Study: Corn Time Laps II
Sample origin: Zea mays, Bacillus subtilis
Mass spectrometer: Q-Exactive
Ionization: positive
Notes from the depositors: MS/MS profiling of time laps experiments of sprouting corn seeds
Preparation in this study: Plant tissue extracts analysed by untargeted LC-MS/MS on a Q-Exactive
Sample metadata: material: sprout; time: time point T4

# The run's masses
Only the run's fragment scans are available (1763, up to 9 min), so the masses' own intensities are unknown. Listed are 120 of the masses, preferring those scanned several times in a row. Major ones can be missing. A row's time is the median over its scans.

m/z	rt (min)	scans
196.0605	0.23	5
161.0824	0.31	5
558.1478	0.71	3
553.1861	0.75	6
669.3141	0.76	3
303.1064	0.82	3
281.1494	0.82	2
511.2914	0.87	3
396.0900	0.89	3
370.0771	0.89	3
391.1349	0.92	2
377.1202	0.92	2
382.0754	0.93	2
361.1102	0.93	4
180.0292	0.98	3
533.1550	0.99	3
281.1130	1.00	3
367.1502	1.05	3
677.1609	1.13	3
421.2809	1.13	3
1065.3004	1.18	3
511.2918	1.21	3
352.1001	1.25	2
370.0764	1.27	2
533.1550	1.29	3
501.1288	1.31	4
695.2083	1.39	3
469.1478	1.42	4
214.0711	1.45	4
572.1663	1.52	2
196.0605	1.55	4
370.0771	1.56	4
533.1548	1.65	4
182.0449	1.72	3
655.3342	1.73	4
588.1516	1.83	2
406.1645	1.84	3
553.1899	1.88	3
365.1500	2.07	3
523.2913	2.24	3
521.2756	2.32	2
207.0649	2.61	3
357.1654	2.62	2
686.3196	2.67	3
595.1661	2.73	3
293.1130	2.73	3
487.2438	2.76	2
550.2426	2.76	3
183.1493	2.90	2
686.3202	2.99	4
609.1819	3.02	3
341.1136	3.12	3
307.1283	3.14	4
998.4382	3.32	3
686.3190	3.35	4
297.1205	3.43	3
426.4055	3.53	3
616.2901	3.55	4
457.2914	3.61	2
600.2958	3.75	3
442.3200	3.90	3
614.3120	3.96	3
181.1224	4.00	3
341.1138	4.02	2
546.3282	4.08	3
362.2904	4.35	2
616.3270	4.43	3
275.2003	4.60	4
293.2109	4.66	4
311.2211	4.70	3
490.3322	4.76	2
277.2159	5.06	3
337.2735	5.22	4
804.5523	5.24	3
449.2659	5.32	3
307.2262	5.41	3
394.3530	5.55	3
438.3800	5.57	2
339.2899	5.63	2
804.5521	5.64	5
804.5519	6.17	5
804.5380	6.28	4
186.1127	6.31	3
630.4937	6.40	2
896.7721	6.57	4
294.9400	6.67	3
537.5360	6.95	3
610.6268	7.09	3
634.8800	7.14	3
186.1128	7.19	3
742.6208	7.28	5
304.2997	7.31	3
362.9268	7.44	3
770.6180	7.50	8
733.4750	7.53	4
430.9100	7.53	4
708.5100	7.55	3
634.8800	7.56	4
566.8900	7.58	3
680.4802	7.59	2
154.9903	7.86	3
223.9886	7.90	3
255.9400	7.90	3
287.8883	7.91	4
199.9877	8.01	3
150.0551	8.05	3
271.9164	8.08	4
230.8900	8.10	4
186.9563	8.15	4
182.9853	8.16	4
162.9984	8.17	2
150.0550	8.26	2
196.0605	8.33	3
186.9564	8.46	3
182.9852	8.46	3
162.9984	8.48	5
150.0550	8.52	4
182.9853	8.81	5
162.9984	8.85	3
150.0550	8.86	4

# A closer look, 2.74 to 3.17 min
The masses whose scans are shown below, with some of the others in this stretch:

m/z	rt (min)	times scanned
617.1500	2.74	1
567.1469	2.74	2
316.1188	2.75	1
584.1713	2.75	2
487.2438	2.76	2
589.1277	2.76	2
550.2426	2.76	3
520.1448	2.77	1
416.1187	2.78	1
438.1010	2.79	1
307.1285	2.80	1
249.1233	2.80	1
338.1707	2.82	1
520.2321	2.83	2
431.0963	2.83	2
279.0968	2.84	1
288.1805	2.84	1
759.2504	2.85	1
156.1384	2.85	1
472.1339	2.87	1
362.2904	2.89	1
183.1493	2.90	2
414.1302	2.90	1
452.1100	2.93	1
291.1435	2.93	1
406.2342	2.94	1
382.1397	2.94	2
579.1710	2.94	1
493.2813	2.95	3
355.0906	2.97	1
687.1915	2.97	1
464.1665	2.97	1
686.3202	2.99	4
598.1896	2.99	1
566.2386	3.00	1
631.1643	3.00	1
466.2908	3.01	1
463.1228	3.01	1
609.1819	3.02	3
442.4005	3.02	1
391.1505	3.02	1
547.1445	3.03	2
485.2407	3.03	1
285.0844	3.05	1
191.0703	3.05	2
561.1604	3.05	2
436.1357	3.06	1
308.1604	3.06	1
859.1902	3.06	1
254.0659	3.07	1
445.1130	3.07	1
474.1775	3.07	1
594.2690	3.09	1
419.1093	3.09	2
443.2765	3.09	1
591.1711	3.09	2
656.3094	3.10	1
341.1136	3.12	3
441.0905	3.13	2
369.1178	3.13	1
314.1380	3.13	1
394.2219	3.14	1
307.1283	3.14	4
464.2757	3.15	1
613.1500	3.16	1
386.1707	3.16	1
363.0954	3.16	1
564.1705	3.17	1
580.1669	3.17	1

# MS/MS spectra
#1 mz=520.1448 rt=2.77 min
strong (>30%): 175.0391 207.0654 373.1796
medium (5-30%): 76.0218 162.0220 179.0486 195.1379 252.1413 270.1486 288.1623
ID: Tentative composition C24H26NO12+. (p = 0.77).
Annotated peaks:
- 175.0391 C10H7O3+
- 179.0486 C13H7O+
- 195.1379 C12H19O2+
- 207.0654 C11H11O4+
- 270.1486 C17H20NO2+

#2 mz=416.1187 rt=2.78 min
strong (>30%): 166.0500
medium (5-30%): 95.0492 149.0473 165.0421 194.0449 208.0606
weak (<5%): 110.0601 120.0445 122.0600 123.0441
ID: The ion is C17H22NO11+. (p = 0.94).
Annotated peaks:
- 95.0492 C6H7O+
- 120.0445 C7H6NO+
- 123.0441 C7H7O2+
- 166.0500 C8H8NO3+
- 194.0449 C9H8NO4+
- 208.0606 C10H10NO4+

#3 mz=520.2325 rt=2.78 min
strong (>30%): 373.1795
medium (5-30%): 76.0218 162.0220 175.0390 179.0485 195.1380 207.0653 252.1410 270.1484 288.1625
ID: Likely formula C22H37N3O9S ([M+H]+, ion C22H38N3O9S+). (p = 0.90). Likely class: Carboxylic acids and derivatives.
Annotated peaks:
- 76.0218 C2H6NS+
- 162.0220 C5H8NO3S+
- 175.0390 C10H7O3+
- 195.1380 C12H19O2+
- 207.0653 C11H11O4+
- 252.1410 C14H22NOS+
- 288.1625 C14H26NO3S+
- 373.1795 C17H29N2O5S+ (C5H9NO4 lost)

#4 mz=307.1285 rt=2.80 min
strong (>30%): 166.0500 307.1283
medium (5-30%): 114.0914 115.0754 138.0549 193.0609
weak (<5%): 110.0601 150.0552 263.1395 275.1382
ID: Candidate ion formulas, none certain: C15H19N2O5+, score 0.85. If right, neutral C15H18N2O5, [M+H]+. If C15H19N2O5+: fragment formulas: 263.1395 C14H19N2O3+, 193.0609 C9H9N2O3+, 166.0500 C8H8NO3+, 138.0549 C7H8NO2+, 115.0754 C6H11O2+, 114.0914 C6H12NO+, 110.0601 C6H8NO+.

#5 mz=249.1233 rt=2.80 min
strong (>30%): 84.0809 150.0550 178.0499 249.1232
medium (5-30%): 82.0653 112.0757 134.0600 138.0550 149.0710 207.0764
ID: Likely formula C13H16N2O3 ([M+H]+, ion C13H17N2O3+). (p = 0.75).
Annotated peaks:
- 82.0653 C5H8N+ (C8H9NO3 lost)
- 84.0809 C5H10N+ (C8H7NO3 lost)
- 112.0757 C6H10NO+ (C7H7NO2 lost)
- 134.0600 C8H8NO+ (C5H9NO2 lost)
- 138.0550 C7H8NO2+ (C6H9NO lost)
- 149.0710 C8H9N2O+ (C5H8O2 lost)
- 150.0550 C8H8NO2+ (C5H9NO lost)
- 178.0499 C9H8NO3+ (C4H9N lost)
- 207.0764 C10H11N2O3+ (C3H6 lost)
- 249.1232 precursor

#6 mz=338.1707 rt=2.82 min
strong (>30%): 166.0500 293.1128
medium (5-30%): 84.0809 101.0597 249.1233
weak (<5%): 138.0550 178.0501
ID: The ion is C16H24N3O5+. (p = 0.99).
Annotated peaks:
- 84.0809 C5H10N+
- 101.0597 C5H9O2+
- 138.0550 C7H8NO2+
- 166.0500 C8H8NO3+ (C8H16N2O2 lost)
- 178.0501 C9H8NO3+ (C7H16N2O2 lost)
- 249.1233 C13H17N2O3+ (C3H7NO2 lost)
- 293.1128 C14H17N2O5+ (C2H7N lost)

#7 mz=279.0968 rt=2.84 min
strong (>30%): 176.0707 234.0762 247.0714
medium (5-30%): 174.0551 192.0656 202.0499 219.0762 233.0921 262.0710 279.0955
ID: The ion is C13H15N2O5+. (p = 0.95).
Annotated peaks:
- 174.0551 C10H8NO2+ (C3H7NO3 lost)
- 176.0707 C10H10NO2+ (C3H5NO3 lost)
- 192.0656 C10H10NO3+ (C3H5NO2 lost)
- 202.0499 C11H8NO3+ (C2H7NO2 lost)
- 219.0762 C11H11N2O3+ (C2H4O2 lost)
- 233.0921 C12H13N2O3+ (CH2O2 lost)
- 234.0762 C12H12NO4+ (CH3NO lost)
- 247.0714 C12H11N2O4+ (CH4O lost)
- 262.0710 C13H12NO5+ (NH3 lost)
- 279.0955 precursor

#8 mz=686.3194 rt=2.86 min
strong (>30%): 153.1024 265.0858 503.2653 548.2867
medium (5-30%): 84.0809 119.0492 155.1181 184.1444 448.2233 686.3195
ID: Small ions: 155.1181 C8H15N2O+, 153.1024 C8H13N2O+, 84.0809 C5H10N+.

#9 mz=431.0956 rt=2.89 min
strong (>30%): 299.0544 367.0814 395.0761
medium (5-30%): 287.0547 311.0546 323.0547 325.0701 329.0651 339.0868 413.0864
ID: The ion is C21H19O10+. (p = 0.99). Likely class: Flavonoids.
Annotated peaks:
- 287.0547 C15H11O6+ (C6H8O4 lost)
- 299.0544 C16H11O6+ (C5H8O4 lost)
- 311.0546 C17H11O6+ (C4H8O4 lost)
- 323.0547 C18H11O6+ (C3H8O4 lost)
- 325.0701 C18H13O6+ (C3H6O4 lost)
- 329.0651 C17H13O7+ (C4H6O3 lost)
- 339.0868 C19H15O6+ (C2H4O4 lost)
- 367.0814 C20H15O7+ (CH2O2 + H2O lost)
- 395.0761 C21H15O8+ (2 H2O lost)
- 413.0864 C21H17O9+ (H2O lost)

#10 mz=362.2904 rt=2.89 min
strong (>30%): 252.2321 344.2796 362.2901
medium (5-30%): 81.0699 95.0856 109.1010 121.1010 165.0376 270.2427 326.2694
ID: Likely formula C19H39NO5 ([M+H]+, ion C19H40NO5+). (p = 0.76).
Annotated peaks:
- 81.0699 C6H9+
- 95.0856 C7H11+
- 109.1010 C8H13+
- 121.1010 C9H13+
- 252.2321 C16H30NO+
- 270.2427 C16H32NO2+ (C3H8O3 lost)
- 326.2694 C19H36NO3+ (2 H2O lost)
- 344.2796 C19H38NO4+ (H2O lost)
- 362.2901 precursor

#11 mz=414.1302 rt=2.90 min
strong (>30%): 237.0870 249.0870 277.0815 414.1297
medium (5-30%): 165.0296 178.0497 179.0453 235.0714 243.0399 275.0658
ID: Candidate ion formulas, none certain: C20H20N3O7+, score 0.64. If right, neutral C20H19N3O7, [M+H]+. If C20H20N3O7+: peaks explained: 277.0815 C13H13N2O5+, 275.0658 C13H11N2O5+, 249.0870 C12H13N2O4+, 243.0399 C12H7N2O4+, 237.0870 C11H13N2O4+, 235.0714 C11H11N2O4+, 179.0453 C8H7N2O3+, 178.0497 C9H8NO3+, 165.0296 C7H5N2O3+.

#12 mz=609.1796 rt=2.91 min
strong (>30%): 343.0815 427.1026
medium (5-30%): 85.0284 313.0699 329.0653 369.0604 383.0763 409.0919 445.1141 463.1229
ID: Tentatively COc1cc(-c2cc(=O)c3c(O)c(C4OC(CO)C(O)C(O)C4OC4OC(C)C(O)C(O)C4O)c(O)cc3o2)ccc1O or a related isomer (C28H32O15, [M+H]+). (p = 0.51). Likely class: Flavonoids.
Annotated peaks:
- 85.0284 C4H5O2+
- 313.0699 C17H13O6+
- 329.0653 C17H13O7+
- 343.0815 C18H15O7+
- 369.0604 C19H13O8+
- 383.0763 C20H15O8+
- 427.1026 C22H19O9+ (C6H14O6 lost)
- 445.1141 C22H21O10+ (C6H12O5 lost)
- 463.1229 C22H23O11+ (C6H10O4 lost)

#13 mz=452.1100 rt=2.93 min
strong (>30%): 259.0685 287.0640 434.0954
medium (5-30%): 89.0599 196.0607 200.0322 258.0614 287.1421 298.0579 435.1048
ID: Small ions: 89.0599 C4H9O2+.

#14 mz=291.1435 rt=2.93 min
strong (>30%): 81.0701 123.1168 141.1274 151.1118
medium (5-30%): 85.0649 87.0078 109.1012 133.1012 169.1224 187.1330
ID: Likely formula C13H22O7 ([M+H]+, ion C13H23O7+). (p = 0.99).
Annotated peaks:
- 81.0701 C6H9+
- 85.0649 C5H9O+
- 87.0078 C3H3O3+
- 109.1012 C8H13+ (C5H10O7 lost)
- 123.1168 C9H15+ (C4H8O7 lost)
- 133.1012 C10H13+
- 141.1274 C9H17O+ (C4H6O6 lost)
- 151.1118 C10H15O+ (C3H8O6 lost)
- 169.1224 C10H17O2+ (C3H6O5 lost)
- 187.1330 C10H19O3+ (C3H4O4 lost)

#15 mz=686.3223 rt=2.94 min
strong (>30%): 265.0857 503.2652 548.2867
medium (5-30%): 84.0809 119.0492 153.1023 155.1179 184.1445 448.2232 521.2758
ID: Candidate ion formulas, none certain: C42H44N3O6+, score 0.51; C34H48N5O8S+, score 0.08. If right, neutral C42H43N3O6, [M+H]+. If C42H44N3O6+: assigned ions: 448.2232 C26H30N3O4+, 265.0857 C17H13O3+, 184.1445 C9H18N3O+, 155.1179 C8H15N2O+, 153.1023 C8H13N2O+, 119.0492 C8H7O+, 84.0809 C5H10N+.

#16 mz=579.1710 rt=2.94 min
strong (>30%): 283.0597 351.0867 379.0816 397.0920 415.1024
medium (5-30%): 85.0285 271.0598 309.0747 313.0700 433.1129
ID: Tentatively isovitexin 2''-O-rhamnoside, CC1OC(OC2C(c3c(O)cc4oc(-c5ccc(O)cc5)cc(=O)c4c3O)OC(CO)C(O)C2O)C(O)C(O)C1O or a related isomer (C27H30O14, [M+H]+). (p = 0.69).
Annotated peaks:
- 85.0285 C4H5O2+
- 271.0598 C15H11O5+
- 283.0597 C16H11O5+
- 309.0747 C18H13O5+
- 313.0700 C17H13O6+
- 351.0867 C20H15O6+
- 397.0920 C21H17O8+ (C6H14O6 lost)
- 415.1024 C21H19O9+ (C6H12O5 lost)
- 433.1129 C21H21O10+ (C6H10O4 lost)

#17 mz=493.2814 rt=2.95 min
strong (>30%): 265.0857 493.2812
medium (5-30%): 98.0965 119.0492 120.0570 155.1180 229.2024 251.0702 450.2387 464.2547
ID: Tentatively O=C1C2c3cc(ccc3OC2c2ccc(O)cc2)C2CC(O)=NCCCN1CCCCNCCCN2 or a related isomer (C28H36N4O4, [M+H]+). (p = 0.52). Likely class: 2-arylbenzofuran flavonoids.
Annotated peaks:
- 98.0965 C6H12N+
- 119.0492 C8H7O+
- 120.0570 C8H8O+•
- 155.1180 C8H15N2O+
- 229.2024 C11H25N4O+
- 251.0702 C16H11O3+
- 265.0857 C17H13O3+
- 450.2387 C26H32N3O4+ (C2H5N lost)
- 464.2547 C27H34N3O4+ (CH3N lost)
- 493.2812 precursor
Candidates for C28H36N4O4 [M+H]+, with the chance of each:
- O=C1C2c3cc(ccc3OC2c2ccc(O)cc2)C2CC(O)=NCCCN1CCCCNCCCN2: 0.35
- O=C1CC2NCCCNCCCCN(CCCN1)C(=O)C=Cc1ccc(O)c(c1)Oc1ccc2cc1: 0.12
- O=C1CC2NCCCNCCCCN(CCCN1)C(=O)C1c3c(cccc32)OC1c1ccc(O)cc1: 0.11
- O=C1CC2NCCCCNCCCN(CCCN1)C(=O)C1c3cc2ccc3OC1c1ccc(O)cc1: 0.06
- other: 0.36

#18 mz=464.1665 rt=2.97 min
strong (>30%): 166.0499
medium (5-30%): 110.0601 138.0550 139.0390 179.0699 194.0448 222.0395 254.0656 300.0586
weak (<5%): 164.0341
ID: Candidate ion formulas, none certain: C21H26N3O9+, score 0.42. Small ions: 139.0390 C7H7O3+, 138.0550 C7H8NO2+, 110.0601 C6H8NO+.

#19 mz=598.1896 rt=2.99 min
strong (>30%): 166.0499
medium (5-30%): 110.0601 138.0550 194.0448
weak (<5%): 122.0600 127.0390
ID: Candidate ion formulas, none certain: C23H37NO15P+, score 0.54; C28H33NNaO12+, score 0.36. If C23H37NO15P+: fragment formulas: 194.0448 C9H8NO4+, 166.0499 C8H8NO3+, 138.0550 C7H8NO2+, 127.0390 C6H7O3+, 110.0601 C6H8NO+.

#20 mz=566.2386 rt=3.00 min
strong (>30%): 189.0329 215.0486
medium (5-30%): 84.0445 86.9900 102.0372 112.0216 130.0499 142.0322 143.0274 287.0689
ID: Tentative composition C23H40N3O11S+. (p = 0.56).
Annotated peaks:
- 84.0445 C4H6NO+
- 86.9900 C3H3OS+
- 102.0372 C4H8NS+
- 112.0216 C5H6NS+
- 130.0499 C5H8NO3+
- 142.0322 C6H8NOS+
- 143.0274 C5H7N2OS+

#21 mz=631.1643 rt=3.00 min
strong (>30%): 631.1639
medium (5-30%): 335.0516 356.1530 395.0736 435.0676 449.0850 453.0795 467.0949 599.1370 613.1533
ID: Appears at about the same time as scan 12, and together they fit one molecule, C28H32O15, as [M+H]+ there and [M+Na]+ here. The ion is then C28H32NaO15+.
Annotated peaks:
- 335.0516 C17H12NaO6+
- 395.0736 C19H16NaO8+
- 435.0676 C21H16NaO9+ (C7H16O6 lost)
- 449.0850 C22H18NaO9+ (C6H14O6 lost)
- 453.0795 C21H18NaO10+ (C7H14O5 lost)
- 467.0949 C22H20NaO10+ (C6H12O5 lost)
- 599.1370 C27H28NaO14+ (CH4O lost)
- 613.1533 C28H30NaO14+ (H2O lost)
- 631.1639 precursor

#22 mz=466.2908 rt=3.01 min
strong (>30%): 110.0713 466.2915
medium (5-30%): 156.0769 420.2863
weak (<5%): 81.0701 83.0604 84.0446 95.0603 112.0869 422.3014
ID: Tentative composition C24H40N3O6+. (p = 0.64).
Annotated peaks:
- 81.0701 C6H9+
- 83.0604 C4H7N2+
- 84.0446 C4H6NO+
- 95.0603 C5H7N2+
- 110.0713 C5H8N3+
- 112.0869 C5H10N3+
- 156.0769 C6H10N3O2+
- 420.2863 C23H38N3O4+ (CH2O2 lost)
- 422.3014 C23H40N3O4+ (CO2 lost)
- 466.2915 precursor

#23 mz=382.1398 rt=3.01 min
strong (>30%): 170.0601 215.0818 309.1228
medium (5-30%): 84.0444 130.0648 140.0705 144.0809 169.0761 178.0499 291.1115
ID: Likely formula C20H19N3O5 ([M+H]+, ion C20H20N3O5+). (p = 0.75).
Annotated peaks:
- 84.0444 C4H6NO+
- 130.0648 C9H8N+
- 140.0705 C7H10NO2+
- 144.0809 C10H10N+
- 169.0761 C11H9N2+
- 170.0601 C11H8NO+
- 178.0499 C9H8NO3+
- 215.0818 C12H11N2O2+ (C8H9NO3 lost)
- 291.1115 C18H15N2O2+ (C2H5NO3 lost)
- 309.1228 C18H17N2O3+ (C2H3NO2 lost)

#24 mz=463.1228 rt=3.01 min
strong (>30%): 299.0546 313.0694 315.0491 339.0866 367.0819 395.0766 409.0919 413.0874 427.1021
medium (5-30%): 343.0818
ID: The ion is C22H23O11+. (p = 0.99).
Annotated peaks:
- 299.0546 C16H11O6+ (C6H12O5 lost)
- 313.0694 C17H13O6+ (C5H10O5 lost)
- 315.0491 C16H11O7+ (C6H12O4 lost)
- 339.0866 C19H15O6+ (C3H8O5 lost)
- 343.0818 C18H15O7+ (C4H8O4 lost)
- 367.0819 C20H15O7+
- 395.0766 C21H15O8+
- 409.0919 C22H17O8+ (3 H2O lost)
- 413.0874 C21H17O9+
- 427.1021 C22H19O9+ (2 H2O lost)

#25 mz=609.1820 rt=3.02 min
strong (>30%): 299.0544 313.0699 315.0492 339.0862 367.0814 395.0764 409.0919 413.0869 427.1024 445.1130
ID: Likely formula C28H32O15 ([M+H]+, ion C28H33O15+). (p = 0.99).
Annotated peaks:
- 299.0544 C16H11O6+
- 313.0699 C17H13O6+
- 315.0492 C16H11O7+
- 339.0862 C19H15O6+
- 367.0814 C20H15O7+
- 413.0869 C21H17O9+ (C7H16O6 lost)
- 427.1024 C22H19O9+ (C6H14O6 lost)
- 445.1130 C22H21O10+ (C6H12O5 lost)

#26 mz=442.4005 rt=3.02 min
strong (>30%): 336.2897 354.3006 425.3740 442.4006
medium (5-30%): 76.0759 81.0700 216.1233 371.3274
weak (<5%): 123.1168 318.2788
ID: Likely formula C25H51N3O3 ([M+H]+, ion C25H52N3O3+). (p = 0.91).
Annotated peaks:
- 76.0759 C3H10NO+
- 81.0700 C6H9+
- 123.1168 C9H15+
- 354.3006 C21H40NO3+ (C4H12N2 lost)
- 371.3274 C21H43N2O3+ (C4H9N lost)
- 425.3740 C25H49N2O3+ (NH3 lost)
- 442.4006 precursor

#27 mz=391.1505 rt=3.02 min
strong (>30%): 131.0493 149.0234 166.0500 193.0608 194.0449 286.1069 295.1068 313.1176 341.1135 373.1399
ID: Likely formula C19H22N2O7 ([M+H]+, ion C19H23N2O7+). (p = 0.93).
Annotated peaks:
- 131.0493 C9H7O+
- 149.0234 C8H5O3+
- 166.0500 C8H8NO3+
- 193.0608 C9H9N2O3+ (C10H14O4 lost)
- 194.0449 C9H8NO4+ (C10H15NO3 lost)
- 286.1069 C16H16NO4+ (C3H7NO3 lost)
- 295.1068 C17H15N2O3+
- 313.1176 C17H17N2O4+ (C2H6O3 lost)
- 341.1135 C18H17N2O5+
- 373.1399 C19H21N2O6+ (H2O lost)

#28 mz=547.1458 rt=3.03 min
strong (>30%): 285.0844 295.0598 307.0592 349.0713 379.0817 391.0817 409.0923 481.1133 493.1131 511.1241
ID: The ion is C26H27O13+. (p = 1.00). Likely class: Flavonoids.
Annotated peaks:
- 295.0598 C17H11O5+
- 307.0592 C18H11O5+
- 349.0713 C20H13O6+ (C6H14O7 lost)
- 379.0817 C21H15O7+ (C5H12O6 lost)
- 409.0923 C22H17O8+ (C4H10O5 lost)
- 481.1133 C25H21O10+
- 493.1131 C26H21O10+ (3 H2O lost)
- 511.1241 C26H23O11+ (2 H2O lost)

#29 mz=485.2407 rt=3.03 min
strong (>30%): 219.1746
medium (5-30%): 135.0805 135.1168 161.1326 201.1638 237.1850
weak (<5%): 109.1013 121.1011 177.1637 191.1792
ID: The ion is C24H37O10+. (p = 0.98). Likely class: Prenol lipids.
Annotated peaks:
- 121.1011 C9H13+
- 135.0805 C9H11O+
- 135.1168 C10H15+
- 161.1326 C12H17+
- 191.1792 C14H23+
- 201.1638 C15H21+
- 219.1746 C15H23O+
- 237.1850 C15H25O2+

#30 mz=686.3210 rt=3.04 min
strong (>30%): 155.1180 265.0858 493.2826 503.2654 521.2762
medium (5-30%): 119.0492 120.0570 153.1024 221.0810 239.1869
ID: Small ions: 155.1180 C8H15N2O+, 153.1024 C8H13N2O+.

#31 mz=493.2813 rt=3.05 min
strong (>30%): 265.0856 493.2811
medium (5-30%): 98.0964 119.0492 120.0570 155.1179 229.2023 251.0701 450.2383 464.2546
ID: Tentatively O=C1C2c3cc(ccc3OC2c2ccc(O)cc2)C2CC(O)=NCCCN1CCCCNCCCN2 or a related isomer (C28H36N4O4, [M+H]+). (p = 0.52). Likely class: 2-arylbenzofuran flavonoids.
Annotated peaks:
- 98.0964 C6H12N+
- 119.0492 C8H7O+
- 120.0570 C8H8O+•
- 155.1179 C8H15N2O+
- 229.2023 C11H25N4O+
- 251.0701 C16H11O3+
- 265.0856 C17H13O3+
- 450.2383 C26H32N3O4+ (C2H5N lost)
- 464.2546 C27H34N3O4+ (CH3N lost)
- 493.2811 precursor
Candidates for C28H36N4O4 [M+H]+, with the chance of each:
- O=C1C2c3cc(ccc3OC2c2ccc(O)cc2)C2CC(O)=NCCCN1CCCCNCCCN2: 0.35
- O=C1CC2NCCCNCCCCN(CCCN1)C(=O)C=Cc1ccc(O)c(c1)Oc1ccc2cc1: 0.12
- O=C1CC2NCCCNCCCCN(CCCN1)C(=O)C1c3c(cccc32)OC1c1ccc(O)cc1: 0.11
- O=C1CC2NCCCCNCCCN(CCCN1)C(=O)C1c3cc2ccc3OC1c1ccc(O)cc1: 0.06
- other: 0.36

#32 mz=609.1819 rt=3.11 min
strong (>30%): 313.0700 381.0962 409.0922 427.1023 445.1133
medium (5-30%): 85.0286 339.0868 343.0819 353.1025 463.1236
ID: Tentatively COc1cc2oc(-c3ccc(O)c(O)c3)cc(=O)c2c(O)c1C1OC(CO)C(O)C(O)C1OC1OC(C)C(O)C(O)C1O or a related isomer (C28H32O15, [M+H]+). (p = 0.51). Likely class: Flavonoids.
Annotated peaks:
- 85.0286 C4H5O2+
- 313.0700 C17H13O6+
- 339.0868 C19H15O6+
- 343.0819 C18H15O7+
- 353.1025 C20H17O6+
- 381.0962 C21H17O7+
- 427.1023 C22H19O9+ (C6H14O6 lost)
- 445.1133 C22H21O10+ (C6H12O5 lost)
- 463.1236 C22H23O11+ (C6H10O4 lost)

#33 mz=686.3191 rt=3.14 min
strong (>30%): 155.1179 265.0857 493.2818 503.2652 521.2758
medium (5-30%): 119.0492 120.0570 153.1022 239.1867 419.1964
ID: Candidate ion formulas, none certain: C38H48N5O3S2+, score 0.17. Small ions: 155.1179 C8H15N2O+, 153.1022 C8H13N2O+.

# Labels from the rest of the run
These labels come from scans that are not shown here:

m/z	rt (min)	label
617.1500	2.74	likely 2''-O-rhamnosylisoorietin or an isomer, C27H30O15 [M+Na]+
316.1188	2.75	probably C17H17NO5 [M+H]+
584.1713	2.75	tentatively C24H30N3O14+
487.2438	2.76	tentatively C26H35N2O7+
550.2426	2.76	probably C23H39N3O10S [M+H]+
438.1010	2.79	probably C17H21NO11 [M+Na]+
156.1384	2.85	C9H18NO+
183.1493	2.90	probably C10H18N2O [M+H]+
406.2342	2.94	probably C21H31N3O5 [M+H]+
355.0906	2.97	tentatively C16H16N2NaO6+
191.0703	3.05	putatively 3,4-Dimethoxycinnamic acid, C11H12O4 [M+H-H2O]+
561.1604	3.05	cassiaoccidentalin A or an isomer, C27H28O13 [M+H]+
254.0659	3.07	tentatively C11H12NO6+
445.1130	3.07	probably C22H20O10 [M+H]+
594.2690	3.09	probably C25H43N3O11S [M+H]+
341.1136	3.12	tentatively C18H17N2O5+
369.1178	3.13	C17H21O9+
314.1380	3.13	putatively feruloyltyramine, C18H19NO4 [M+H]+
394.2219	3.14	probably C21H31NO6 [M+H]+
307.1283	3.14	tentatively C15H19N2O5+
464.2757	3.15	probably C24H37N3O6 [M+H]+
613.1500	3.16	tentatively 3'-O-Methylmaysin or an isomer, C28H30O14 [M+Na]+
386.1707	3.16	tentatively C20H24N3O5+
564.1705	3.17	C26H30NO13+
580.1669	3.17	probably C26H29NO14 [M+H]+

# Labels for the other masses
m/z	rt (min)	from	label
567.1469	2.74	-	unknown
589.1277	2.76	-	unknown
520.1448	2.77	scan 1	tentatively C24H26NO12+
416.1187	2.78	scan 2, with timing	probably [M+H]+ of the molecule that gives 438.1010 (C17H21NO11)
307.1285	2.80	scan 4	unknown
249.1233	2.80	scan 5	probably C13H16N2O3 [M+H]+
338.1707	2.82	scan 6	C16H24N3O5+
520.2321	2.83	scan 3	probably C22H37N3O9S [M+H]+
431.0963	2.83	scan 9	C21H19O10+
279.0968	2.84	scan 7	C13H15N2O5+
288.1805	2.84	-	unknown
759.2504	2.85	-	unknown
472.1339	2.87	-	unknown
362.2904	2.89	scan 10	probably C19H39NO5 [M+H]+
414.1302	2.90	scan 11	unknown
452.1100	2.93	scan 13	unknown
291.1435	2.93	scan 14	probably C13H22O7 [M+H]+
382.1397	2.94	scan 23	probably C20H19N3O5 [M+H]+
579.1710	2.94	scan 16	tentatively isovitexin 2''-O-rhamnoside or an isomer, C27H30O14 [M+H]+
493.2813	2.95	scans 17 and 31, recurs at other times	tentatively O=C1C2c3cc(ccc3OC2c2ccc(O)cc2)C2CC(O)=NCCCN1CCCCNCCCN2 or an isomer, C28H36N4O4 [M+H]+ (perhaps background, or a peak's tail)
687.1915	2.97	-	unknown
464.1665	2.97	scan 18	unknown
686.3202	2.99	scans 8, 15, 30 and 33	unknown
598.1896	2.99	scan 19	unknown
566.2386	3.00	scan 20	tentatively C23H40N3O11S+
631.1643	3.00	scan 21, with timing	probably [M+Na]+ of the molecule that gives 609.1819 (C28H32O15)
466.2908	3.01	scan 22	tentatively C24H40N3O6+
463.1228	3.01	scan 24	C22H23O11+
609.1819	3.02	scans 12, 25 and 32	tentatively COc1cc(-c2cc(=O)c3c(O)c(C4OC(CO)C(O)C(O)C4OC4OC(C)C(O)C(O)C4O)c(O)cc3o2)ccc1O or an isomer, C28H32O15 [M+H]+
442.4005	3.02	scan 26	probably C25H51N3O3 [M+H]+
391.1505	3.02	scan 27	probably C19H22N2O7 [M+H]+
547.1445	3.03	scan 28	C26H27O13+
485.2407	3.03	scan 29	C24H37O10+
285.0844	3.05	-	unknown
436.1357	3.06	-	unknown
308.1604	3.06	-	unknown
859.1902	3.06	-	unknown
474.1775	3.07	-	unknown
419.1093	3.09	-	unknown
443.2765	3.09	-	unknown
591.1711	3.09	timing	probably [M+H-H2O]+ of the molecule that gives 609.1819 (C28H32O15)
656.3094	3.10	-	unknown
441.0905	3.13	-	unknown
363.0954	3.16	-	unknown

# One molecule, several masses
- At 2.79 min, 2 masses probably come from one molecule, C17H21NO11: 438.1010 [M+Na]+ and 416.1187 [M+H]+.
- At 3.02 min, 3 masses probably come from one molecule, tentatively COc1cc(-c2cc(=O)c3c(O)c(C4OC(CO)C(O)C(O)C4OC4OC(C)C(O)C(O)C4O)c(O)cc3o2)ccc1O or an isomer (C28H32O15): 609.1819 [M+H]+, 631.1643 [M+Na]+ and 591.1711 [M+H-H2O]+.